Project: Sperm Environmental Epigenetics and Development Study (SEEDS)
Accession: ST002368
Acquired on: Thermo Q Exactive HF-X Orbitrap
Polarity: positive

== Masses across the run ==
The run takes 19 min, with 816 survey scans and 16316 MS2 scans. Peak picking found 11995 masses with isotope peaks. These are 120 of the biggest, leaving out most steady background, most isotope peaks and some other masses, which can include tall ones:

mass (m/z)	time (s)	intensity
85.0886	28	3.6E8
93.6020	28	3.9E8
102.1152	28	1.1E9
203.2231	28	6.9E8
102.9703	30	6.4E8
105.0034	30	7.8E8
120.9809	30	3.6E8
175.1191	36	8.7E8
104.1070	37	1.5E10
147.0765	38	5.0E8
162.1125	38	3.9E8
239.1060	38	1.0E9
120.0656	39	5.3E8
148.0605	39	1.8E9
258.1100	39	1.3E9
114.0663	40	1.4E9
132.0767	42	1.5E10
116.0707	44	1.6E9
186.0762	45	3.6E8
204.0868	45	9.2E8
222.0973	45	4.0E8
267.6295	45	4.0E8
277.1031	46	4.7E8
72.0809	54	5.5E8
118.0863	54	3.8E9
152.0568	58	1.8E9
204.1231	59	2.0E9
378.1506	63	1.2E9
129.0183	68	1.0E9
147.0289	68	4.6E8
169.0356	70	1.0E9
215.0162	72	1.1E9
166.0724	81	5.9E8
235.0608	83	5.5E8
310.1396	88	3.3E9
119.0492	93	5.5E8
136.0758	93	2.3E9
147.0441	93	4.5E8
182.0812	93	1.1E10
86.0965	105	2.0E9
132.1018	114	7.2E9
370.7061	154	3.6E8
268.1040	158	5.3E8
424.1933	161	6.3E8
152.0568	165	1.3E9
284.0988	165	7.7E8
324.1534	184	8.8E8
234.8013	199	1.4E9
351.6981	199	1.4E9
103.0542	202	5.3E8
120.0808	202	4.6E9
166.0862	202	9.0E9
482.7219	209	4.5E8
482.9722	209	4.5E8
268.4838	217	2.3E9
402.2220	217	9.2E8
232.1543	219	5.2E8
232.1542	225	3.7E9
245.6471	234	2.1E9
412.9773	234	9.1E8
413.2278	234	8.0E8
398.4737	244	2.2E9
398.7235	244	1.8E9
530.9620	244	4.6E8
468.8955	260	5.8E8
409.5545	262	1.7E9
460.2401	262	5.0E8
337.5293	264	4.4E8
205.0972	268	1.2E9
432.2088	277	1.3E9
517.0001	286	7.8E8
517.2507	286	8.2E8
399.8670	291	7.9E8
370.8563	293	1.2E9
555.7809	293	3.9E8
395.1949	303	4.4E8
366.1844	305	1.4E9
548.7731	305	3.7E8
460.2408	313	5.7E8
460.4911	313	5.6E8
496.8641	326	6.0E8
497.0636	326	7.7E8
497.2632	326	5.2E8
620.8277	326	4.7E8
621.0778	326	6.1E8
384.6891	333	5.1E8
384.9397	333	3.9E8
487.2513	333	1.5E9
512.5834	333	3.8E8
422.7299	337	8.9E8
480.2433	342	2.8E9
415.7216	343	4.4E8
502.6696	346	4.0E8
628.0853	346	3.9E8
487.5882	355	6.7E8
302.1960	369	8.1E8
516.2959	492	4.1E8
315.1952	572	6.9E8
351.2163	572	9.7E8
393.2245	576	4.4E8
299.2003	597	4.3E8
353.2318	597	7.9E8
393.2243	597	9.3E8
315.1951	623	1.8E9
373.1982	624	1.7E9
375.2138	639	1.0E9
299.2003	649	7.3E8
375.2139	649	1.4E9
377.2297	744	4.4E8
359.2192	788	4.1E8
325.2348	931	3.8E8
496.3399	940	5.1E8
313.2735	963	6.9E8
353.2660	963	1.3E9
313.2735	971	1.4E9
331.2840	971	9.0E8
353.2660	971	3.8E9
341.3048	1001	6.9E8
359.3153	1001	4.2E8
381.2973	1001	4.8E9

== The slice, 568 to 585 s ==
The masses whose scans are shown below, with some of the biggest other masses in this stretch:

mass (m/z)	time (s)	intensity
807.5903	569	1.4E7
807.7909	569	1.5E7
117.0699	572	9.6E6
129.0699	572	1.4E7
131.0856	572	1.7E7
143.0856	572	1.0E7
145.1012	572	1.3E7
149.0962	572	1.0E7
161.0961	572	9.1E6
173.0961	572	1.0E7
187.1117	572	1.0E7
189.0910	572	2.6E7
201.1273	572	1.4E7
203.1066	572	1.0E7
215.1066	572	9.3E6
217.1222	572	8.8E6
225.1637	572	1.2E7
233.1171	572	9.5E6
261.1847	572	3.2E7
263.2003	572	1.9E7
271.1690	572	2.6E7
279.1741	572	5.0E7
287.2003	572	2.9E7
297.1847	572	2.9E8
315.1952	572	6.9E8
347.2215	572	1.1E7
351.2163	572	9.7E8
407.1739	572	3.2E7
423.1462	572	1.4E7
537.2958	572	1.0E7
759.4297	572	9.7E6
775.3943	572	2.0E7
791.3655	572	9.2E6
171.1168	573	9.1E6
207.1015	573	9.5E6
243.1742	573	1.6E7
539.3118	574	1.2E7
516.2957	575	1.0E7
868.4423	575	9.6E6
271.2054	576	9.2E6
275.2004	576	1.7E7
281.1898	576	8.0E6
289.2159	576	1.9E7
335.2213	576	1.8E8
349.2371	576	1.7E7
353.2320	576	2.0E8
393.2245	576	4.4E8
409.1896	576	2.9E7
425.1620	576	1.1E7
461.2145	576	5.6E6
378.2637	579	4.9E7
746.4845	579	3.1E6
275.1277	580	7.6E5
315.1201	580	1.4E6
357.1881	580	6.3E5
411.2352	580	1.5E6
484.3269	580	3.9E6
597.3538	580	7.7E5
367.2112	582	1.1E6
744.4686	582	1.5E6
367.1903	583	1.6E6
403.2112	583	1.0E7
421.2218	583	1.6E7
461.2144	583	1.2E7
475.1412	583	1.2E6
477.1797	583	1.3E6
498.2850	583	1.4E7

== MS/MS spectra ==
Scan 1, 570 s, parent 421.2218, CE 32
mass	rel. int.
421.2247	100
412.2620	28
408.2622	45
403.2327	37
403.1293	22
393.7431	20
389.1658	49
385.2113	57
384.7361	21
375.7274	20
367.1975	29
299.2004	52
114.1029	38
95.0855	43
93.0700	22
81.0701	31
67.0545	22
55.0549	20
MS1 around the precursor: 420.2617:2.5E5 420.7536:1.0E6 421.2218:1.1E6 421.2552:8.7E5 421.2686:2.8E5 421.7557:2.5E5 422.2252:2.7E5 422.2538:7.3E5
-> Low-mass fragments fit 114.1029 C5H12N3+, 95.0855 C7H11+, 93.0700 C7H9+, 81.0701 C6H9+, 67.0545 C5H7+. Formula: undetermined. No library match. The spectrum may be mixed.

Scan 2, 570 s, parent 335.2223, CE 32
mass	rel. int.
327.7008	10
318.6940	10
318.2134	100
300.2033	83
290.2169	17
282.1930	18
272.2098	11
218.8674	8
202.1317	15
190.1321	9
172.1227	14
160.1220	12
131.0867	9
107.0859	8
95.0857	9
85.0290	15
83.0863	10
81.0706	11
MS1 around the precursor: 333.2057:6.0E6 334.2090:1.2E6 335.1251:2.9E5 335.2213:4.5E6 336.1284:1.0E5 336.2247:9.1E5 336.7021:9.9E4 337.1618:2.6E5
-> Composition C20H31O4+; not identified further. A better scan would help confirm this. Some main peaks are unassigned, so the spectrum may be mixed.

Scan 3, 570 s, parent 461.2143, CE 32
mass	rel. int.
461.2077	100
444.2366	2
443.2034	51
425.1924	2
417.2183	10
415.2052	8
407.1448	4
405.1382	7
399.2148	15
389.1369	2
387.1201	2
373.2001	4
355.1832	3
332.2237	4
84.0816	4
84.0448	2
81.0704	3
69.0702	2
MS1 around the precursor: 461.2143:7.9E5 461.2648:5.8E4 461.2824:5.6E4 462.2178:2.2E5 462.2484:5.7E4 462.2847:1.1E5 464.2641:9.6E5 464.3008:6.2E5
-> Neutral losses: H2O to 443.2034. Low-mass fragments fit 81.0704 C6H9+. Formula: undetermined. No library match.

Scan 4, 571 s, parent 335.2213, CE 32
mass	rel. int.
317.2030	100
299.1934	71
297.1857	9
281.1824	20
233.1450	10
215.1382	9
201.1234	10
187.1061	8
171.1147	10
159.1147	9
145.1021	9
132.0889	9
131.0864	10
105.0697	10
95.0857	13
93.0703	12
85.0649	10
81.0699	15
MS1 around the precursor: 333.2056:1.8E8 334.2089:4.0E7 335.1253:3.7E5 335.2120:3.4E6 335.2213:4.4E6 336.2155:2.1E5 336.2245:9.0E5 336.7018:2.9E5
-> Low-mass fragments fit 105.0697 C8H9+, 95.0857 C7H11+, 93.0703 C7H9+, 85.0649 C5H9O+, 81.0699 C6H9+. Formula: undetermined. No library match.

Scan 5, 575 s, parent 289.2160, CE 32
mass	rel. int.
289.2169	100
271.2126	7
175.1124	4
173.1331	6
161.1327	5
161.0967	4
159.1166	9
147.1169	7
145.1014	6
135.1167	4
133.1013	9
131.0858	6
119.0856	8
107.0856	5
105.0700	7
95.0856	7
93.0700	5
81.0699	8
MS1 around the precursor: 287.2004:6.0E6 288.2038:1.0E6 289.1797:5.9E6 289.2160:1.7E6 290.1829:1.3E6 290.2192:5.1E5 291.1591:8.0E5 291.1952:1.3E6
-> Composition C19H29O2+; not identified further. Confidence 1.00.
Assigned peaks: 289.2169 C19H29O2+ precursor; 175.1124 C12H15O+; 173.1331 C13H17+; 161.1327 C12H17+; 161.0967 C11H13O+; 159.1166 C12H15+; 147.1169 C11H15+; 145.1014 C11H13+; 135.1167 C10H15+; 133.1013 C10H13+; 131.0858 C10H11+; 119.0856 C9H11+; 107.0856 C8H11+; 105.0700 C8H9+; 95.0856 C7H11+; 93.0700 C7H9+; 81.0699 C6H9+

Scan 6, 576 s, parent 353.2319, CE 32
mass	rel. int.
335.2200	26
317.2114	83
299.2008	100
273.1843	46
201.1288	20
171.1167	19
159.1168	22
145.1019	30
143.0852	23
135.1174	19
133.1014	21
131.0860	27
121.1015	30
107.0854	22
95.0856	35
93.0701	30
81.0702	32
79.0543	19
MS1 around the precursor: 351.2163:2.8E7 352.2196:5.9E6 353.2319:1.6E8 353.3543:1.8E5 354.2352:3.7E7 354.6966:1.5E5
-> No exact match. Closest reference: 16,16-dimethyl Prostaglandin E1, CCCCC(C)(C)C(O)C=CC1C(O)CC(=O)C1CCCCCCC(=O)O ([M+H]+ 383.2792), shifted by -30.0470 (-C2H6). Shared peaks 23, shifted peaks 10. That gives C20H32O5 ([M+H]+). The scaffold is a hypothesis.
Assigned peaks: 317.2114 C20H29O3+ (loss of 2 H2O); 299.2008 C20H27O2+ (loss of 3 H2O); 273.1843 C18H25O2+; 171.1167 C13H15+; 159.1168 C12H15+; 145.1019 C11H13+; 143.0852 C11H11+; 135.1174 C10H15+; 133.1014 C10H13+; 131.0860 C10H11+; 121.1015 C9H13+; 107.0854 C8H11+; 95.0856 C7H11+; 93.0701 C7H9+; 81.0702 C6H9+; 79.0543 C6H7+

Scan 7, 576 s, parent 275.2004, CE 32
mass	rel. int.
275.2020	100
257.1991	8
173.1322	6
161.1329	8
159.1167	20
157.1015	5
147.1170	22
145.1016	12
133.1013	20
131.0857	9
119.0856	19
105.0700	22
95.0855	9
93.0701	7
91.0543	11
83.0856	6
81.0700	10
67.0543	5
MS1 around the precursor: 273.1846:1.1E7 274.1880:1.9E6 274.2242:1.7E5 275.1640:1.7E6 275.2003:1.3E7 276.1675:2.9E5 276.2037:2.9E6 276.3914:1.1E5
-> Composition C18H27O2+; not identified further. Confidence 1.00.
Assigned peaks: 275.2020 C18H27O2+ precursor; 173.1322 C13H17+; 161.1329 C12H17+; 159.1167 C12H15+; 157.1015 C12H13+; 147.1170 C11H15+; 145.1016 C11H13+; 133.1013 C10H13+; 131.0857 C10H11+; 119.0856 C9H11+; 105.0700 C8H9+; 95.0855 C7H11+; 93.0701 C7H9+; 91.0543 C7H7+; 83.0856 C6H11+; 81.0700 C6H9+; 67.0543 C5H7+

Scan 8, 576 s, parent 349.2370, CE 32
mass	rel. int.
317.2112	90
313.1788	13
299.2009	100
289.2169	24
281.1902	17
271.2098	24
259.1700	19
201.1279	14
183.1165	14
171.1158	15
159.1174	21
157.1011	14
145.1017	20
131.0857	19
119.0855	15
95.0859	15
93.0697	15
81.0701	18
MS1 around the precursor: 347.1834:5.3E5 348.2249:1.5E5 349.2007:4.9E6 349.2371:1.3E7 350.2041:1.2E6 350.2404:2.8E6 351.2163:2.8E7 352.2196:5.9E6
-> Composition C21H33O4+; not identified further. Confidence 1.00.
Assigned peaks: 317.2112 C20H29O3+ (loss of CH4O); 299.2009 C20H27O2+; 289.2169 C19H29O2+ (loss of C2H4O2); 281.1902 C20H25O+; 259.1700 C17H23O2+ (loss of C4H10O2); 201.1279 C14H17O+; 183.1165 C14H15+; 159.1174 C12H15+; 157.1011 C12H13+; 145.1017 C11H13+; 131.0857 C10H11+; 119.0855 C9H11+; 95.0859 C7H11+; 93.0697 C7H9+; 81.0701 C6H9+

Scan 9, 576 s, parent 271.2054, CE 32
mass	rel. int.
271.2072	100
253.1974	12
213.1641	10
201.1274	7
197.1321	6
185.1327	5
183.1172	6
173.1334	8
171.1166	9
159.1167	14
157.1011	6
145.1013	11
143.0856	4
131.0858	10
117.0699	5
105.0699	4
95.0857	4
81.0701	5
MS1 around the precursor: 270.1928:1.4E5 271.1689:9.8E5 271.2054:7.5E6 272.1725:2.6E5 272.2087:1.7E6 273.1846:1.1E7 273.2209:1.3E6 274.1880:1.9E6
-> Composition C19H27O+; not identified further. Confidence 1.00. Likely class: Steroids and steroid derivatives.
Assigned peaks: 271.2072 C19H27O+ precursor; 213.1641 C16H21+ (loss of C3H6O); 201.1274 C14H17O+ (loss of C5H10); 197.1321 C15H17+ (loss of C4H10O); 185.1327 C14H17+ (loss of C5H10O); 183.1172 C14H15+ (loss of C5H12O); 173.1334 C13H17+ (loss of C6H10O); 171.1166 C13H15+; 159.1167 C12H15+; 157.1011 C12H13+; 145.1013 C11H13+; 143.0856 C11H11+; 131.0858 C10H11+; 117.0699 C9H9+; 105.0699 C8H9+; 95.0857 C7H11+; 81.0701 C6H9+

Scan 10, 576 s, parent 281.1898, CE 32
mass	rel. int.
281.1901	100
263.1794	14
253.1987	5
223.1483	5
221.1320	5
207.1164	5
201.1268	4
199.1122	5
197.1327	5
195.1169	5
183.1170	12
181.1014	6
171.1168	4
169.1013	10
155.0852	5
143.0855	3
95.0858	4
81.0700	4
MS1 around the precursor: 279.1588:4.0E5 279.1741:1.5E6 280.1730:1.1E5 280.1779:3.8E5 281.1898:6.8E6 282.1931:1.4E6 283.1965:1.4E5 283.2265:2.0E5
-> Composition C20H25O+; not identified further. Confidence 0.99.
Assigned peaks: 281.1901 C20H25O+ precursor; 263.1794 C20H23+ (loss of H2O); 223.1483 C17H19+ (loss of C3H6O); 221.1320 C17H17+ (loss of C3H8O); 207.1164 C16H15+ (loss of C4H10O); 201.1268 C14H17O+ (loss of C6H8); 199.1122 C14H15O+ (loss of C6H10); 197.1327 C15H17+ (loss of C5H8O); 195.1169 C15H15+ (loss of C5H10O); 183.1170 C14H15+ (loss of C6H10O); 181.1014 C14H13+; 171.1168 C13H15+; 169.1013 C13H13+; 155.0852 C12H11+; 143.0855 C11H11+; 95.0858 C7H11+; 81.0700 C6H9+

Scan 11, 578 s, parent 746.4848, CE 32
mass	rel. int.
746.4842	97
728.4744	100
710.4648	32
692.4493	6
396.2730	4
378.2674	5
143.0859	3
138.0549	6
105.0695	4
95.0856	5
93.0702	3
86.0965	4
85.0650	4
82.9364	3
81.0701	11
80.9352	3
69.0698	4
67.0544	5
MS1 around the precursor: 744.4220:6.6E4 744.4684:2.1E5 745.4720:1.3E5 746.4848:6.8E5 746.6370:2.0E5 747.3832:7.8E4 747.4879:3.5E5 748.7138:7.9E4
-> Composition C42H68NO10+; not identified further. Confidence 0.94.
Assigned peaks: 746.4842 C42H68NO10+ precursor; 728.4744 C42H66NO9+ (loss of H2O); 710.4648 C42H64NO8+ (loss of 2 H2O); 138.0549 C7H8NO2+; 95.0856 C7H11+; 85.0650 C5H9O+; 81.0701 C6H9+; 67.0544 C5H7+

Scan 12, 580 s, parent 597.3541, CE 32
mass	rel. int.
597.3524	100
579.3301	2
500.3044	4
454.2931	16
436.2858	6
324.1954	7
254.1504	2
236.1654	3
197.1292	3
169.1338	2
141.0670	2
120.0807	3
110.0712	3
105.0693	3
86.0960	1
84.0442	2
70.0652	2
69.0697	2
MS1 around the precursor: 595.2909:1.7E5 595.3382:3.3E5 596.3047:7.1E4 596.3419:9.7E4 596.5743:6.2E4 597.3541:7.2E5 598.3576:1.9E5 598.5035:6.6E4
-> Low-mass fragments fit 169.1338 C9H17N2O+, 120.0807 C8H10N+, 110.0712 C5H8N3+, 86.0960 C5H12N+, 84.0442 C4H6NO+, 70.0652 C4H8N+, 69.0697 C5H9+. Commonly read as 120.0807 (phenylalanine immonium), 110.0712 (histidine immonium), though other structures fit. Formula: undetermined. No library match.

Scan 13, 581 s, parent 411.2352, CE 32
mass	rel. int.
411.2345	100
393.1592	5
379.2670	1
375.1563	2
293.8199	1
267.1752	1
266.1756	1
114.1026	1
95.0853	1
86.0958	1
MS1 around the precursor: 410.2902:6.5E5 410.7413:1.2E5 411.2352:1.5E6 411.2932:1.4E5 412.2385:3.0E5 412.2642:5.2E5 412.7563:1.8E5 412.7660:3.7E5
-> Low-mass fragments fit 114.1026 C5H12N3+, 95.0853 C7H11+. Formula: undetermined. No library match.

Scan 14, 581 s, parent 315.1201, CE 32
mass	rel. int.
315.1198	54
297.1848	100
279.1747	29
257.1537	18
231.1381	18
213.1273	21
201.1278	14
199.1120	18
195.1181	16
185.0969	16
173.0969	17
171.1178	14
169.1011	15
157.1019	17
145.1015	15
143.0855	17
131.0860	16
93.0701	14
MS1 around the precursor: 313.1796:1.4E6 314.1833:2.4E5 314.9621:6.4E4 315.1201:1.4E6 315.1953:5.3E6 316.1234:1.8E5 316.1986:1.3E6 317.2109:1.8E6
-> Composition C16H20NaO5+; not identified further. This ion alone may not settle the call. Confidence 0.96. The spectrum may be mixed.
Assigned peaks: 315.1198 C16H20NaO5+ precursor; 231.1381 C15H19O2+ (loss of CHNaO3); 213.1273 C15H17O+; 201.1278 C14H17O+; 199.1120 C14H15O+; 185.0969 C13H13O+; 173.0969 C12H13O+; 171.1178 C13H15+; 169.1011 C13H13+; 157.1019 C12H13+; 145.1015 C11H13+; 143.0855 C11H11+; 131.0860 C10H11+; 93.0701 C7H9+

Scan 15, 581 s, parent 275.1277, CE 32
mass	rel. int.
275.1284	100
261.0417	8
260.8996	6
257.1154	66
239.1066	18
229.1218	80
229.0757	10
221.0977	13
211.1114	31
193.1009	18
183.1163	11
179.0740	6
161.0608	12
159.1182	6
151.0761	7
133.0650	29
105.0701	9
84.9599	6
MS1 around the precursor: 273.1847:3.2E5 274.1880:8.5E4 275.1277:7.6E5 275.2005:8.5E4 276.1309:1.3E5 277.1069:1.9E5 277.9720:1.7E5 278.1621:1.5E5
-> Composition C16H19O4+; not identified further. Confidence 0.99.
Assigned peaks: 275.1284 C16H19O4+ precursor; 239.1066 C16H15O2+ (loss of 2 H2O); 229.1218 C15H17O2+ (loss of CH2O2); 211.1114 C15H15O+ (loss of CH2O2 + H2O); 193.1009 C15H13+; 183.1163 C14H15+ (loss of C2H4O4); 161.0608 C10H9O2+; 151.0761 C9H11O2+; 133.0650 C9H9O+; 105.0701 C8H9+

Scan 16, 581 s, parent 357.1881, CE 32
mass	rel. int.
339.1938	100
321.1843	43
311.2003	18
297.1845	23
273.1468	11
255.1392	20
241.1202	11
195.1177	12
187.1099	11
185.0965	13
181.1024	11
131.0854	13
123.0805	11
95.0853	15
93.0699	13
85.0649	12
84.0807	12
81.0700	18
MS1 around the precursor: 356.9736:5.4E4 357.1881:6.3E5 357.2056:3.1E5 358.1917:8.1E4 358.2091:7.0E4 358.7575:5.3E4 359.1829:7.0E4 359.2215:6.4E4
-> Low-mass fragments fit 131.0854 C10H11+, 123.0805 C8H11O+, 95.0853 C7H11+, 93.0699 C7H9+, 85.0649 C5H9O+, 84.0807 C5H10N+, 81.0700 C6H9+. Formula: undetermined. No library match.

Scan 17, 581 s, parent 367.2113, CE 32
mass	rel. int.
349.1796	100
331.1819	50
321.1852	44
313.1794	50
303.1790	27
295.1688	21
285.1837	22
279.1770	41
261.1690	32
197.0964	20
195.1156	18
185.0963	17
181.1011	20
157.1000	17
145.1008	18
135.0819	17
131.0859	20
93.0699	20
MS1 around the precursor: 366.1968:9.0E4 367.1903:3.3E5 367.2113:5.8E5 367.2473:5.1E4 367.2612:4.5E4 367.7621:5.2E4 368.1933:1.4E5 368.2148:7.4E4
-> C20H31O6+; most likely C20H30O6 as [M+H]+. No structure assigned. A better scan would help confirm this. Confidence 0.74.
Assigned peaks: 313.1794 C20H25O3+ (loss of 3 H2O); 295.1688 C20H23O2+; 261.1690 C13H25O5+; 197.0964 C14H13O+; 185.0963 C13H13O+; 181.1011 C14H13+; 145.1008 C11H13+; 131.0859 C10H11+; 93.0699 C7H9+

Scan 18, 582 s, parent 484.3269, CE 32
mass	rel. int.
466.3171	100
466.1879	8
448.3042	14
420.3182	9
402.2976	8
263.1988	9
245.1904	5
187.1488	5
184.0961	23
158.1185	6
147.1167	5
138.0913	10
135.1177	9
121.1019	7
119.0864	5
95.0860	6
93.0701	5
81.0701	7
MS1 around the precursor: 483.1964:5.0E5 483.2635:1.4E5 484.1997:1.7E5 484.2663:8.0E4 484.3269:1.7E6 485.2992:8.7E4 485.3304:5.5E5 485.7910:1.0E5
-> C26H46NO7+; most likely C26H45NO7 as [M+H]+. No structure assigned. Confidence 0.95.
Assigned peaks: 466.3171 C26H44NO6+ (loss of H2O); 245.1904 C17H25O+; 187.1488 C14H19+; 184.0961 C9H14NO3+; 158.1185 C8H16NO2+; 147.1167 C11H15+; 138.0913 C8H12NO+; 135.1177 C10H15+; 121.1019 C9H13+; 119.0864 C9H11+; 95.0860 C7H11+; 93.0701 C7H9+; 81.0701 C6H9+

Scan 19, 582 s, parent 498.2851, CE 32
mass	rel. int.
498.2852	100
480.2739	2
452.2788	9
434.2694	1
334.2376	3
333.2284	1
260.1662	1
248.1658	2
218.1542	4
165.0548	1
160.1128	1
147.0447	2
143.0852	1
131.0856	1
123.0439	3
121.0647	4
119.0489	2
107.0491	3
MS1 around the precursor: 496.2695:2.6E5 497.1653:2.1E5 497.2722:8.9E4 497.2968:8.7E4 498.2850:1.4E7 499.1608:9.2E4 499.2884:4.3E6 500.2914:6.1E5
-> C29H40NO6+; most likely C29H39NO6 as [M+H]+. No structure assigned. Confidence 0.74.
Assigned peaks: 498.2852 C29H40NO6+ precursor; 480.2739 C29H38NO5+ (loss of H2O); 452.2788 C28H38NO4+ (loss of CH2O2); 434.2694 C28H36NO3+ (loss of CH2O2 + H2O); 334.2376 C20H32NO3+; 333.2284 C17H33O6+; 218.1542 C14H20NO+; 165.0548 C9H9O3+; 160.1128 C11H14N+; 147.0447 C9H7O2+; 143.0852 C11H11+; 131.0856 C10H11+; 123.0439 C7H7O2+; 121.0647 C8H9O+; 119.0489 C8H7O+; 107.0491 C7H7O+

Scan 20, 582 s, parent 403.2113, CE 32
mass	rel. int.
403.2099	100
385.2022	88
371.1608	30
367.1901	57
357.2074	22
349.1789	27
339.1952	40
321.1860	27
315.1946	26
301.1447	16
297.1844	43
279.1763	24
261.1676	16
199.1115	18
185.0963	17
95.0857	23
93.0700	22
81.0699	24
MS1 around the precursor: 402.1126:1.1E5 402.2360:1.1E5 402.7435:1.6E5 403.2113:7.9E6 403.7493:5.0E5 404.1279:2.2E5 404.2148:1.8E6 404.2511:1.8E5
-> Composition C23H31O6+; not identified further. Confidence 0.98.
Assigned peaks: 403.2099 C23H31O6+ precursor; 385.2022 C23H29O5+ (loss of H2O); 367.1901 C23H27O4+ (loss of 2 H2O); 357.2074 C22H29O4+ (loss of CH2O2); 349.1789 C23H25O3+ (loss of 3 H2O); 339.1952 C22H27O3+ (loss of CH2O2 + H2O); 321.1860 C22H25O2+; 315.1946 C20H27O3+ (loss of C3H4O3); 301.1447 C18H21O4+; 297.1844 C20H25O2+; 199.1115 C14H15O+; 185.0963 C13H13O+; 95.0857 C7H11+; 93.0700 C7H9+; 81.0699 C6H9+

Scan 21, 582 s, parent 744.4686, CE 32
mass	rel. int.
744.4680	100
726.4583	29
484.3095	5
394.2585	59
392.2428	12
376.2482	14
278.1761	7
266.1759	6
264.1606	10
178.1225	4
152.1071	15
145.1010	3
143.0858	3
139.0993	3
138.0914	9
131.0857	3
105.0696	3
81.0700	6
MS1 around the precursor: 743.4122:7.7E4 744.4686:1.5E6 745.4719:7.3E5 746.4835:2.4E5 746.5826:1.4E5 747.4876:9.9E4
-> Ion C42H66NO10+; neutral C42H65NO10, RDBE 11; structure open.
Assigned peaks: 744.4680 C42H66NO10+ precursor; 726.4583 C42H64NO9+ (loss of H2O); 394.2585 C22H36NO5+; 392.2428 C22H34NO5+; 376.2482 C22H34NO4+; 278.1761 C16H24NO3+; 266.1759 C15H24NO3+; 264.1606 C15H22NO3+; 178.1225 C11H16NO+; 152.1071 C9H14NO+; 145.1010 C11H13+; 143.0858 C11H11+; 138.0914 C8H12NO+; 131.0857 C10H11+; 105.0696 C8H9+; 81.0700 C6H9+

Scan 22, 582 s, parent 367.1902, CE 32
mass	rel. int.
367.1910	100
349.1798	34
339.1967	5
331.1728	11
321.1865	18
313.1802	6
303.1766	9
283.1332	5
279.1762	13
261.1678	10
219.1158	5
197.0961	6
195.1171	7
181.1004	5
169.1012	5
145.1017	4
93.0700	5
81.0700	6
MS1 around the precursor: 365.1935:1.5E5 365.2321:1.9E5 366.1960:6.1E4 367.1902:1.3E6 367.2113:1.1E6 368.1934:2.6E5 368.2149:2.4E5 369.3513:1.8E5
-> Comes out with scan 20, which has this ion among its fragments, so it may be a piece formed before the scan. Going by this scan only: Composition C23H27O4+; not identified further. Confidence 0.98.
Assigned peaks: 367.1910 C23H27O4+ precursor; 349.1798 C23H25O3+ (loss of H2O); 339.1967 C22H27O3+ (loss of CO); 313.1802 C20H25O3+ (loss of C3H2O); 283.1332 C18H19O3+ (loss of C5H8O); 197.0961 C14H13O+; 195.1171 C15H15+; 181.1004 C14H13+; 169.1012 C13H13+; 145.1017 C11H13+; 93.0700 C7H9+; 81.0700 C6H9+

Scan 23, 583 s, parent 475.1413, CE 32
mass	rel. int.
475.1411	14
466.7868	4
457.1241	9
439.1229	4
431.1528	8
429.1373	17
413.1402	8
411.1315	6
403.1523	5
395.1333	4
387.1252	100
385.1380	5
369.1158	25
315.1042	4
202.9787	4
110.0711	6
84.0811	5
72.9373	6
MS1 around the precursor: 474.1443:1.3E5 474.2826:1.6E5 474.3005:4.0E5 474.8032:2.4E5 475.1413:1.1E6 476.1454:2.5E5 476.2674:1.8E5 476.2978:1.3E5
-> Neutral losses: CH2O2 to 429.1373. Low-mass fragments fit 110.0711 C5H8N3+. Formula: undetermined. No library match.

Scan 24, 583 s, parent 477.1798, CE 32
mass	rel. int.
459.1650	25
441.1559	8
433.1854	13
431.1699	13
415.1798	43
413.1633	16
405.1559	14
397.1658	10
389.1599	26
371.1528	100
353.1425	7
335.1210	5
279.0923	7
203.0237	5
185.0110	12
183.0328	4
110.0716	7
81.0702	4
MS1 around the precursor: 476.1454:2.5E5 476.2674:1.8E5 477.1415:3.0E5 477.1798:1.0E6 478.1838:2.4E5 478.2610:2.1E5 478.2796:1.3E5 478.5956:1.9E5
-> Neutral losses: CH2O2 + H2O to 413.1633. Low-mass fragments fit 110.0716 C5H8N3+. Formula: undetermined. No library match.

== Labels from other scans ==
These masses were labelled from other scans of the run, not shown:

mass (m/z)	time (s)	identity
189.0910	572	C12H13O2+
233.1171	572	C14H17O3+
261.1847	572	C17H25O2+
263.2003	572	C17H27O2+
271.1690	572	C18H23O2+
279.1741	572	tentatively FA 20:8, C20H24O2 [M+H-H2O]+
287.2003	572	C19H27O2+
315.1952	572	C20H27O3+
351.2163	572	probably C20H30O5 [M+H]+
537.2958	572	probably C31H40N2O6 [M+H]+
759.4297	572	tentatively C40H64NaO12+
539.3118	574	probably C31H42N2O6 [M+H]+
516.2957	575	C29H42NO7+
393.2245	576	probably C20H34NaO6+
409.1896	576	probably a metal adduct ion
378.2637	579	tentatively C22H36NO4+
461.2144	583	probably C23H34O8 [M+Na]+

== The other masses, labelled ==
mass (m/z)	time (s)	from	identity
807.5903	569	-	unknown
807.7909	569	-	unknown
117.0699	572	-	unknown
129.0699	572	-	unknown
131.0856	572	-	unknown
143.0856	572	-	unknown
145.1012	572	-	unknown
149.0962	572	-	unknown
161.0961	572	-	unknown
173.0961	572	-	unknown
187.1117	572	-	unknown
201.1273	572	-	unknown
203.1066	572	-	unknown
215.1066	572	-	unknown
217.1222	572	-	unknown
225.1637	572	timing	probably [M+H-2H2O]+ of the molecule that gives 261.1847 (C17H24O2)
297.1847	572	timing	probably [M+H]+ of the molecule that gives 279.1741 (tentatively FA 20:8)
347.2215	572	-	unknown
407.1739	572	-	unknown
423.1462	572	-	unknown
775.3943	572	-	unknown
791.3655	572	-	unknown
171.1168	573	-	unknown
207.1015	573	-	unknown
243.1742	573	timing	probably [M+H-H2O]+ of the molecule that gives 261.1847 (C17H24O2)
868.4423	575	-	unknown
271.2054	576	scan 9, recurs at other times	C19H27O+ (perhaps background, or a peak's tail)
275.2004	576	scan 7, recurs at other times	C18H27O2+ (perhaps background, or a peak's tail)
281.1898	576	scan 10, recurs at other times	C20H25O+ (perhaps background, or a peak's tail)
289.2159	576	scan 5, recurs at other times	C19H29O2+ (perhaps background, or a peak's tail)
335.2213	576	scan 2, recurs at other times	probably C20H31O4+ (the spectrum may be mixed) (perhaps background, or a peak's tail)
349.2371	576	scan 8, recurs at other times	C21H33O4+ (perhaps background, or a peak's tail)
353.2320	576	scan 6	probably C20H32O5 [M+H]+
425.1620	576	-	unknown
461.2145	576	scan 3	unknown
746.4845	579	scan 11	C42H68NO10+
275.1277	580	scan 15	C16H19O4+
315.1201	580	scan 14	probably C16H20NaO5+ (the spectrum may be mixed)
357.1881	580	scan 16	unknown
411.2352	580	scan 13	unknown
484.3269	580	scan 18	probably C26H45NO7 [M+H]+
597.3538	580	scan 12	unknown
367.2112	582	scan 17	probably C20H30O6 [M+H]+
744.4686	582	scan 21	C42H66NO10+
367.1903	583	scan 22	C23H27O4+
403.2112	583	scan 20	C23H31O6+
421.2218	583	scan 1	unknown
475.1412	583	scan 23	unknown
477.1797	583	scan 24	unknown
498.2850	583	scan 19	probably C29H39NO6 [M+H]+

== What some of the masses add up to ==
- At 572 s, 2 masses probably come from one molecule, tentatively FA 20:8 (C20H24O2): 279.1741 [M+H-H2O]+ and 297.1847 [M+H]+.
- At 572 s, 3 masses probably come from one molecule, C17H24O2: 261.1847 [M+H]+, 243.1742 [M+H-H2O]+ and 225.1637 [M+H-2H2O]+.